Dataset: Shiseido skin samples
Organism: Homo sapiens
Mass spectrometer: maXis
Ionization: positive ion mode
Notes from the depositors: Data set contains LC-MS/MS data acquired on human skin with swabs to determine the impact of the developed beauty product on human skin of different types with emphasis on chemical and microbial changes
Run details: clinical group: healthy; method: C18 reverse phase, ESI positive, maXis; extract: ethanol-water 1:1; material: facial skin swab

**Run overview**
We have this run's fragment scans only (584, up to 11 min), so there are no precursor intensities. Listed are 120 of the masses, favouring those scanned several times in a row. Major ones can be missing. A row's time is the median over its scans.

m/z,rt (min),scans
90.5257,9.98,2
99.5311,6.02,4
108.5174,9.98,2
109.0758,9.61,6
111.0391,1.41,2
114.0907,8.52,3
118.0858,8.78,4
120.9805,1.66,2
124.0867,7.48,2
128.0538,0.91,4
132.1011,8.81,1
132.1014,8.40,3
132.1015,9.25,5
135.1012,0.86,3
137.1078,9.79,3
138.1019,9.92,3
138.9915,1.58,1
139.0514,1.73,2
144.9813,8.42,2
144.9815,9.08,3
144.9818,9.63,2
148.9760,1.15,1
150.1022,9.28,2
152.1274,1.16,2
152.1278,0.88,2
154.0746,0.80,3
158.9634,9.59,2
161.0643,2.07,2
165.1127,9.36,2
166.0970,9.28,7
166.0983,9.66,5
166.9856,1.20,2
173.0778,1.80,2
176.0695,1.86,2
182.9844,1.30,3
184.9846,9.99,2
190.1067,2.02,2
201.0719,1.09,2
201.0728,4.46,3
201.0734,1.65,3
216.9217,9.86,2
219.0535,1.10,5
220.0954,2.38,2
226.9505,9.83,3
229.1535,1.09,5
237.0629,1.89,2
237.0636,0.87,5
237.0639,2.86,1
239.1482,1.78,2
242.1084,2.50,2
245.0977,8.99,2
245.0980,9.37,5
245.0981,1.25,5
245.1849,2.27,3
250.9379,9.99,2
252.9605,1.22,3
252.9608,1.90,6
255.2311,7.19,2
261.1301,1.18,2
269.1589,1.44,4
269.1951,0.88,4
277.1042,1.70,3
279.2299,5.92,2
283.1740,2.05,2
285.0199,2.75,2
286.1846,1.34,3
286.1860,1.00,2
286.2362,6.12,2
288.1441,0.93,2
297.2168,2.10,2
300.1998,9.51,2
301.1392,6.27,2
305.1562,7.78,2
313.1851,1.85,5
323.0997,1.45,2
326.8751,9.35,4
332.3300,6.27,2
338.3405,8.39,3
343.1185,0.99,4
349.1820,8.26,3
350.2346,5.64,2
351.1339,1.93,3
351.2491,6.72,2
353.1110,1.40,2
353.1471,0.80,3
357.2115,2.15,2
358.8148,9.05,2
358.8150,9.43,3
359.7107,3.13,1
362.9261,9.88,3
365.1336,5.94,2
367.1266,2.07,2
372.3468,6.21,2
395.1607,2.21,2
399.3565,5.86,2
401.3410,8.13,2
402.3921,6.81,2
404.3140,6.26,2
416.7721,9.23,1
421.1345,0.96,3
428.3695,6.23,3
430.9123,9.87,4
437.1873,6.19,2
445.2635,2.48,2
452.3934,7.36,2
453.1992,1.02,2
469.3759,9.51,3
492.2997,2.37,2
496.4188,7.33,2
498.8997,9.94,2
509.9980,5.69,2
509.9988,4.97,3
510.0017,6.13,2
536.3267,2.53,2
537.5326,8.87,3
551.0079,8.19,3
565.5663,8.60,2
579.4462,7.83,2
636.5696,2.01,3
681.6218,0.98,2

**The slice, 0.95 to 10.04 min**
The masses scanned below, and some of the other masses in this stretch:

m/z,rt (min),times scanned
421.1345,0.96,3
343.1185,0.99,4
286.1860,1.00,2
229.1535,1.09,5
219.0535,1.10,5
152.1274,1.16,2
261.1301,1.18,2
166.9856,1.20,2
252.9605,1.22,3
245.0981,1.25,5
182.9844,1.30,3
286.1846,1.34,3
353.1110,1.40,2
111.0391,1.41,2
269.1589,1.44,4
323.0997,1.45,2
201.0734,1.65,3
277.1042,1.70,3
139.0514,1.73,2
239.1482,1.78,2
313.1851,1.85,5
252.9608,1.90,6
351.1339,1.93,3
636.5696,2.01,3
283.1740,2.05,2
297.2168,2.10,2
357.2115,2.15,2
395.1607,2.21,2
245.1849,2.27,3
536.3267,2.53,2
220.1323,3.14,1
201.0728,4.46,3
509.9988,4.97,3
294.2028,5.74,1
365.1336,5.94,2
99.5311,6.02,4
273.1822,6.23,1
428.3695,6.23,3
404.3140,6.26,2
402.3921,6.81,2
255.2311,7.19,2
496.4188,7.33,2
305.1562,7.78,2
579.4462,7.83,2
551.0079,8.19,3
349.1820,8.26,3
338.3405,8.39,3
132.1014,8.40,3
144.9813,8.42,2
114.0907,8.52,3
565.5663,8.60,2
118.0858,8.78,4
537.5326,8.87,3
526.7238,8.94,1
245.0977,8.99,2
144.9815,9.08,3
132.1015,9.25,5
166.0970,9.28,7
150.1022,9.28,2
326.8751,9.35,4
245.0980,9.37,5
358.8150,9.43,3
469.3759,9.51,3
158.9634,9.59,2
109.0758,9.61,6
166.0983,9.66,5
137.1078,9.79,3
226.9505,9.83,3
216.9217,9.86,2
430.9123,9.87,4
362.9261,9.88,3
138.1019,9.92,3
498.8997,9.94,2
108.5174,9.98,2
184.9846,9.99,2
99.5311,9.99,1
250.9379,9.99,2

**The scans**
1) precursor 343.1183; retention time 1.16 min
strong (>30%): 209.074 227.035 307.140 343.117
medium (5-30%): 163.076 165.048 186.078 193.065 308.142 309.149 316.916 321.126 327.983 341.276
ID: Precursor loses HCl to 307.140. Formula: undetermined. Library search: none.

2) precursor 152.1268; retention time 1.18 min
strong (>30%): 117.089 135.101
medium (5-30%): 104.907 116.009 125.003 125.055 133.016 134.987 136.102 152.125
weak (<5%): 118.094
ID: Likely formula C6H14O3 ([M+NH4]+, ion C6H18NO3+). Confidence 0.79.
Fragment ions:
- 117.089: C6H13O2+
- 135.101: C6H15O3+
Possible structures for C6H14O3 [M+NH4]+ (probability):
- 0.17 1,1'-oxydi-2-propanol, CC(O)COCC(C)O
- 0.12 poly(propylene glycol) macromolecule, CC(O)COC(C)CO
- 0.07 3-(3-hydroxypropoxy)propan-1-ol, OCCCOCCCO
- 0.64 none of these

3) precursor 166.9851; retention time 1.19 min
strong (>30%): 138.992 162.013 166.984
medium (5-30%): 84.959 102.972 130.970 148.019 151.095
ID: Likely inorganic or metal-containing ion. A better scan would help confirm this. Confidence 0.59.

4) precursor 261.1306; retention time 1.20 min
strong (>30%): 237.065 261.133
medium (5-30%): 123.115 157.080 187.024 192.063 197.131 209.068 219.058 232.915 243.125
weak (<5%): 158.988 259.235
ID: Ion formula probably C10H22NaO6+. Another ion of the same compound would help confirm this.

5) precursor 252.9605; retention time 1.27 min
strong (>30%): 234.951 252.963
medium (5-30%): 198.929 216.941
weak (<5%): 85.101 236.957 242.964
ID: Likely inorganic or metal-containing ion. Confidence 0.80.

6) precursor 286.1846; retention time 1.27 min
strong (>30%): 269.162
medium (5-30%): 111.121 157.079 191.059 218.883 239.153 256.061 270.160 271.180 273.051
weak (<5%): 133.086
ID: Likely formula C11H24O7 ([M+NH4]+, ion C11H28NO7+). A better scan would help confirm this. Confidence 0.90.
Fragment ions:
- 133.086: C6H13O3+
- 269.162: C11H25O7+
Possible structures for C11H24O7 [M+NH4]+ (probability):
- 0.22 1,3-bis[2-(2-hydroxyethoxy)ethoxy]propan-2-ol, OCCOCCOCC(O)COCCOCCO
- 0.08 OCCOCC(CO)(COCCO)COCCO
- 0.04 COCC(O)COCC(O)COCC(O)COC
- 0.03 COCC(CO)(CO)COCC(CO)(CO)CO
- 0.03 OCCOCCOCCOCC(CO)(CO)CO
- 0.60 none of these

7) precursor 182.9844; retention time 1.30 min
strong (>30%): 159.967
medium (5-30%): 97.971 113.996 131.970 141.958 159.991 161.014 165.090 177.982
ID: Likely inorganic or metal-containing ion. Confidence 0.80.

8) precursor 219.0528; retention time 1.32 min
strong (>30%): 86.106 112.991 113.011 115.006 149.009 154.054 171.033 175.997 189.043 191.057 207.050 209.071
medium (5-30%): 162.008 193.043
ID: Reads as calcium adduct ion (CaC7H15O5+). A better scan would help confirm this. Confidence 0.94.

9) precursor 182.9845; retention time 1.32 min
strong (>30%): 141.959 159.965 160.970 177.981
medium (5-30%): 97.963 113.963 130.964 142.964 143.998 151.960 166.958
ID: Likely inorganic or metal-containing ion. Confidence 0.80.

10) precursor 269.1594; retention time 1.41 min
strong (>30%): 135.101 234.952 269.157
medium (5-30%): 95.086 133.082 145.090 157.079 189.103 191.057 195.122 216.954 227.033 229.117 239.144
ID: Composition C11H25O7+; not identified further. A better scan would help confirm this. Much of the strong signal is not assigned to this ion.

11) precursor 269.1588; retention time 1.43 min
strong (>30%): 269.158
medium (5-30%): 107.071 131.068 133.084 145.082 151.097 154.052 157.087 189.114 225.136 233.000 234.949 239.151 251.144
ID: Composition C11H25O7+; not identified further. A better scan would help confirm this.

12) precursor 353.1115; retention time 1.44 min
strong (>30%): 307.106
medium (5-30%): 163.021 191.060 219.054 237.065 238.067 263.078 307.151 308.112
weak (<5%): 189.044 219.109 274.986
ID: Ion formula probably C19H17N2O5+. A better scan would help confirm this. Confidence 0.74.
Fragment ions:
- 191.060: C13H7N2+
- 237.065: C14H9N2O2+
- 307.106: C18H15N2O3+

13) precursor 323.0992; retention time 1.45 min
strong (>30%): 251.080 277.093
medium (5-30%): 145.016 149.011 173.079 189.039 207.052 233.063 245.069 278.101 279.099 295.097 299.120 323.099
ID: Ion formula probably C18H15N2O4+. A better scan would help confirm this.

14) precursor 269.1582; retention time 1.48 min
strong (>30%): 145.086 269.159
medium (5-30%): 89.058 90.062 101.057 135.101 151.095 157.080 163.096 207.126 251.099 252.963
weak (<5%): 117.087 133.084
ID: Ion formula probably C11H25O7+. A better scan would help confirm this.

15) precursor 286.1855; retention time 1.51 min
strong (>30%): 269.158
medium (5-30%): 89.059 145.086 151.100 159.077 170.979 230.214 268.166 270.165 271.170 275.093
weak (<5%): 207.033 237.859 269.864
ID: Likely formula C11H24O7 ([M+NH4]+, ion C11H28NO7+). A better scan would help confirm this. Confidence 0.92.
Fragment ions:
- 89.059: C4H9O2+
- 145.086: C7H13O3+
- 269.158: C11H25O7+
Possible structures for C11H24O7 [M+NH4]+ (probability):
- 0.12 2-[2-[2,3-bis(2-hydroxyethoxy)propoxy]ethoxy]ethanol, OCCOCCOCC(COCCO)OCCO
- 0.12 1,3-bis[2-(2-hydroxyethoxy)ethoxy]propan-2-ol, OCCOCCOCC(O)COCCOCCO
- 0.06 OCCOCC(CO)(COCCO)COCCO
- 0.06 COCC(CO)(CO)COCC(CO)(CO)CO
- 0.64 none of these

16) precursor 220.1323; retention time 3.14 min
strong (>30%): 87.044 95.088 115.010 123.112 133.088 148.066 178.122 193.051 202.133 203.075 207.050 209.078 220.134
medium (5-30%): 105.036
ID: Ion formula probably C13H18NO2+. A better scan would help confirm this. Much of the strong signal is not assigned to this ion.

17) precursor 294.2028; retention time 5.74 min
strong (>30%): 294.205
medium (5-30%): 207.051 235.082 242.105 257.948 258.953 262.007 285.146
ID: Composition C15H29NNaO3+; not identified further. Another ion of the same compound would help confirm this.

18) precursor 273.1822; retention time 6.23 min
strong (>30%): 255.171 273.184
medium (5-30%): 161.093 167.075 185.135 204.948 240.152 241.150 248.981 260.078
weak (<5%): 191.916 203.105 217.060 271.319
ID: Precursor loses H2O to 255.171. Candidate ion formulas, none certain: C13H25N2O4+, score 0.40. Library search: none.

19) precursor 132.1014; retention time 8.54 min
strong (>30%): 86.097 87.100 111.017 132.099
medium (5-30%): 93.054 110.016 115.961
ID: Fragments with one fitting formula: 86.097 C5H12N+. Formula: undetermined. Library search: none.

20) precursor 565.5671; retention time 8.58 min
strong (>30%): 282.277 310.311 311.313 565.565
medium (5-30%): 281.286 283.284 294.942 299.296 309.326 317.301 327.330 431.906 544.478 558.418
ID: [M+H]+ of C36H72N2O2; a weak lead is N-[2-(hexadecanoylamino)ethyl]octadecanamide, CCCCCCCCCCCCCCCCCC(=O)NCCNC(=O)CCCCCCCCCCCCCCC or something close to it. A better scan would help confirm this. Confidence 0.69.
Fragment ions:
- 281.286: C19H37O+
- 282.277: C18H36NO+
- 299.296: C19H39O2+
- 309.326: C20H41N2+
- 310.311: C20H40NO+
- 565.565: C36H73N2O2+ precursor

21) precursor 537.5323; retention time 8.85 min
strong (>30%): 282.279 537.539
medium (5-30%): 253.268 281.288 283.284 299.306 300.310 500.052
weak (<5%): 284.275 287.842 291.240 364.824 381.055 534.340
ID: [M+H]+ of C34H68N2O2; a weak lead is N-[2-(hexadecanoylamino)ethyl]hexadecanamide, CCCCCCCCCCCCCCCC(=O)NCCNC(=O)CCCCCCCCCCCCCCC or something close to it. A better scan would help confirm this. Confidence 0.69.
Fragment ions:
- 282.279: C18H36NO+
- 299.306: C18H39N2O+
- 537.539: C34H69N2O2+ precursor

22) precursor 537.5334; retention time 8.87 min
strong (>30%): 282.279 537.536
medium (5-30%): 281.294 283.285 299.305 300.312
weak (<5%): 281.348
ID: [M+H]+ of C34H68N2O2; a weak lead is N-[2-(hexadecanoylamino)ethyl]hexadecanamide, CCCCCCCCCCCCCCCC(=O)NCCNC(=O)CCCCCCCCCCCCCCC or something close to it. Confidence 0.67.
Fragment ions:
- 281.294: C18H37N2+
- 282.279: C18H36NO+
- 299.305: C18H39N2O+
- 537.536: C34H69N2O2+ precursor

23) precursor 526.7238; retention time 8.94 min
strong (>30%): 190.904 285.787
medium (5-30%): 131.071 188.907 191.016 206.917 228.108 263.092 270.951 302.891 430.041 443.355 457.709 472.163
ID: Likely inorganic or metal-containing ion. A better scan would help confirm this. Confidence 0.74.

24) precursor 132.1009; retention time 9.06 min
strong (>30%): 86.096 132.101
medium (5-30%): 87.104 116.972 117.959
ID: Likely formula C6H13NO2 ([M+H]+, ion C6H14NO2+). Confidence 0.80.
Fragment ions:
- 86.096: C5H12N+
- 132.101: C6H14NO2+ precursor
Possible structures for C6H13NO2 [M+H]+ (probability):
- 0.13 Leucine, CC(C)CC(N)C(=O)O
- 0.04 Isoleucine, CCC(C)C(N)C(=O)O
- 0.83 none of these

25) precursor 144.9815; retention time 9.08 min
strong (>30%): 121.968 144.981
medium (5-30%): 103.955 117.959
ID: Likely inorganic or metal-containing ion. Confidence 0.80.

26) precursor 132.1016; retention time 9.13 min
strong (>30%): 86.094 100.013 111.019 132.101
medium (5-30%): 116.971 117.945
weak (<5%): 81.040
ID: Ion formula probably C6H14NO2+.

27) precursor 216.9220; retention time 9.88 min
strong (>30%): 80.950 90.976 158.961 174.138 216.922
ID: Reads as salt cluster ion (C2H2O4ClNa4+). A better scan would help confirm this. Confidence 0.95.

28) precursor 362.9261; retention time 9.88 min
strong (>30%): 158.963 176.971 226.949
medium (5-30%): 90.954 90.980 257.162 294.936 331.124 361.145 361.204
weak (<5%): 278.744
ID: Likely salt cluster ion. A better scan would help confirm this. Confidence 0.58.

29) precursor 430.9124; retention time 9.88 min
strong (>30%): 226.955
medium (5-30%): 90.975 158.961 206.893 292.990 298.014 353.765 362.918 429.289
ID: Likely salt cluster ion. Confidence 0.80.

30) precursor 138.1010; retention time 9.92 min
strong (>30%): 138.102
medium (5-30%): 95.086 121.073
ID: Ion formula probably C7H12N3+. A better scan would help confirm this.

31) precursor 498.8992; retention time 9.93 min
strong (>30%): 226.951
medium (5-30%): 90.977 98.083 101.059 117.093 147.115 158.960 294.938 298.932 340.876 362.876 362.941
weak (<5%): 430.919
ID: Likely salt cluster ion. Confidence 0.80.

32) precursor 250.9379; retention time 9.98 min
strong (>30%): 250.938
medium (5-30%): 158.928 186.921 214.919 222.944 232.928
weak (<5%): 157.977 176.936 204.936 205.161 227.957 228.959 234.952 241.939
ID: Likely inorganic or metal-containing ion. Confidence 0.80.

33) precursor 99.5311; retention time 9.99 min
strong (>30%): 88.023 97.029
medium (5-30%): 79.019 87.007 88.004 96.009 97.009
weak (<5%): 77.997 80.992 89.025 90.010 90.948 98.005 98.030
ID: Formula: undetermined. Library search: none.

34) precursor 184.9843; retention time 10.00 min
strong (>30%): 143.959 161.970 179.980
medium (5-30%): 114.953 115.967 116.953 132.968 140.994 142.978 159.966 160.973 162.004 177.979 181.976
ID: Likely inorganic or metal-containing ion. A better scan would help confirm this. Confidence 0.78.

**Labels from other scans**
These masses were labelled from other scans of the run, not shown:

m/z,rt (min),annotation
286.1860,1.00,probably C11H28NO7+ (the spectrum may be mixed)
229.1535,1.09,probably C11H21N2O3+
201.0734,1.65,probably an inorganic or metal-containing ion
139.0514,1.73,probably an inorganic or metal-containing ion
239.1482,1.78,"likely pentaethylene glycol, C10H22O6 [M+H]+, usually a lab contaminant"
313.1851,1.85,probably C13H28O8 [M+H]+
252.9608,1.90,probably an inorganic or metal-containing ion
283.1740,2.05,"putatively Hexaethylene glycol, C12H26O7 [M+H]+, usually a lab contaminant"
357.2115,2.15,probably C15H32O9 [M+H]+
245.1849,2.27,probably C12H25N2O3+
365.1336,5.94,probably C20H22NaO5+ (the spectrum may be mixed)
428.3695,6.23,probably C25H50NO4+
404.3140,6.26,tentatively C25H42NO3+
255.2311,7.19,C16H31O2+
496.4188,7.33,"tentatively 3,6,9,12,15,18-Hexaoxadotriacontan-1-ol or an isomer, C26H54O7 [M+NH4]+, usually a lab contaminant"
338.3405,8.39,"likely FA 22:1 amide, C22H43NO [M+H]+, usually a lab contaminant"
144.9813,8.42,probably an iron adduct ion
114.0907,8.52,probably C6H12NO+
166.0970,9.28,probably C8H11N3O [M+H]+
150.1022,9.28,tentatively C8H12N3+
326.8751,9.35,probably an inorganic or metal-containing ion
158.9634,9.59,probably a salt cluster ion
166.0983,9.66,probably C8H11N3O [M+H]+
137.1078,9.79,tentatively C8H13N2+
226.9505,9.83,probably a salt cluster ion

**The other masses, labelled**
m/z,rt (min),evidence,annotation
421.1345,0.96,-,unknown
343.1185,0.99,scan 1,unknown
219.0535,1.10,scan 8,probably a calcium adduct ion
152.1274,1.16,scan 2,probably C6H14O3 [M+NH4]+
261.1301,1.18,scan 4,tentatively C10H22NaO6+
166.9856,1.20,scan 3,probably an inorganic or metal-containing ion
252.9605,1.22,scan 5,probably an inorganic or metal-containing ion
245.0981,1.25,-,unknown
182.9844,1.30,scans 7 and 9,probably an inorganic or metal-containing ion
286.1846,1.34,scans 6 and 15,probably C11H24O7 [M+NH4]+
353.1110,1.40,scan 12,tentatively C19H17N2O5+
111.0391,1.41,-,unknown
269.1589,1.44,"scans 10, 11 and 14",probably C11H25O7+ (the spectrum may be mixed)
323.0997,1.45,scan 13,tentatively C18H15N2O4+
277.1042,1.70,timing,"probably [M+K]+ of the molecule that gives 239.1482 (likely pentaethylene glycol), usually a lab contaminant"
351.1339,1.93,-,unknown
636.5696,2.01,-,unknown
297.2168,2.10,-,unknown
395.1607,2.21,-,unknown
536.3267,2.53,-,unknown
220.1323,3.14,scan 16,tentatively C13H18NO2+ (the spectrum may be mixed)
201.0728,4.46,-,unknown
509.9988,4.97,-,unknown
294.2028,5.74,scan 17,probably C15H29NNaO3+
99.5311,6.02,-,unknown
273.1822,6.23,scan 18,unknown
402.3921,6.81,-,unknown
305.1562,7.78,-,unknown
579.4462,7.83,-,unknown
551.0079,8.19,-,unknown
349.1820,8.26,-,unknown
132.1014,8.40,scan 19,unknown
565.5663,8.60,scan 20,"tentatively N-[2-(hexadecanoylamino)ethyl]octadecanamide or an isomer, C36H72N2O2 [M+H]+, usually a lab contaminant"
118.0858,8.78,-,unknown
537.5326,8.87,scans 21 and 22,"tentatively N-[2-(hexadecanoylamino)ethyl]hexadecanamide or an isomer, C34H68N2O2 [M+H]+, usually a lab contaminant"
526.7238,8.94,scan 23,probably an inorganic or metal-containing ion
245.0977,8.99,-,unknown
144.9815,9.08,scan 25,probably an inorganic or metal-containing ion
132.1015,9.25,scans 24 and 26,probably C6H13NO2 [M+H]+
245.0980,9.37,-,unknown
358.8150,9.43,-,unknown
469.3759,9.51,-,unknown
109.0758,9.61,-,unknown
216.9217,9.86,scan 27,probably a salt cluster ion
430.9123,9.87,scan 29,probably a salt cluster ion
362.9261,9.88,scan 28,probably a salt cluster ion
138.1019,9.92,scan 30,tentatively C7H12N3+
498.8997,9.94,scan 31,probably a salt cluster ion
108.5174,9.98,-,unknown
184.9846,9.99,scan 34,probably an inorganic or metal-containing ion
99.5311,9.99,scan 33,unknown
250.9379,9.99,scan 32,probably an inorganic or metal-containing ion

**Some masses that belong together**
- At 1.78 min, 2 masses probably come from one molecule, likely pentaethylene glycol (C10H22O6), usually a lab contaminant: 239.1482 [M+H]+ and 277.1042 [M+K]+.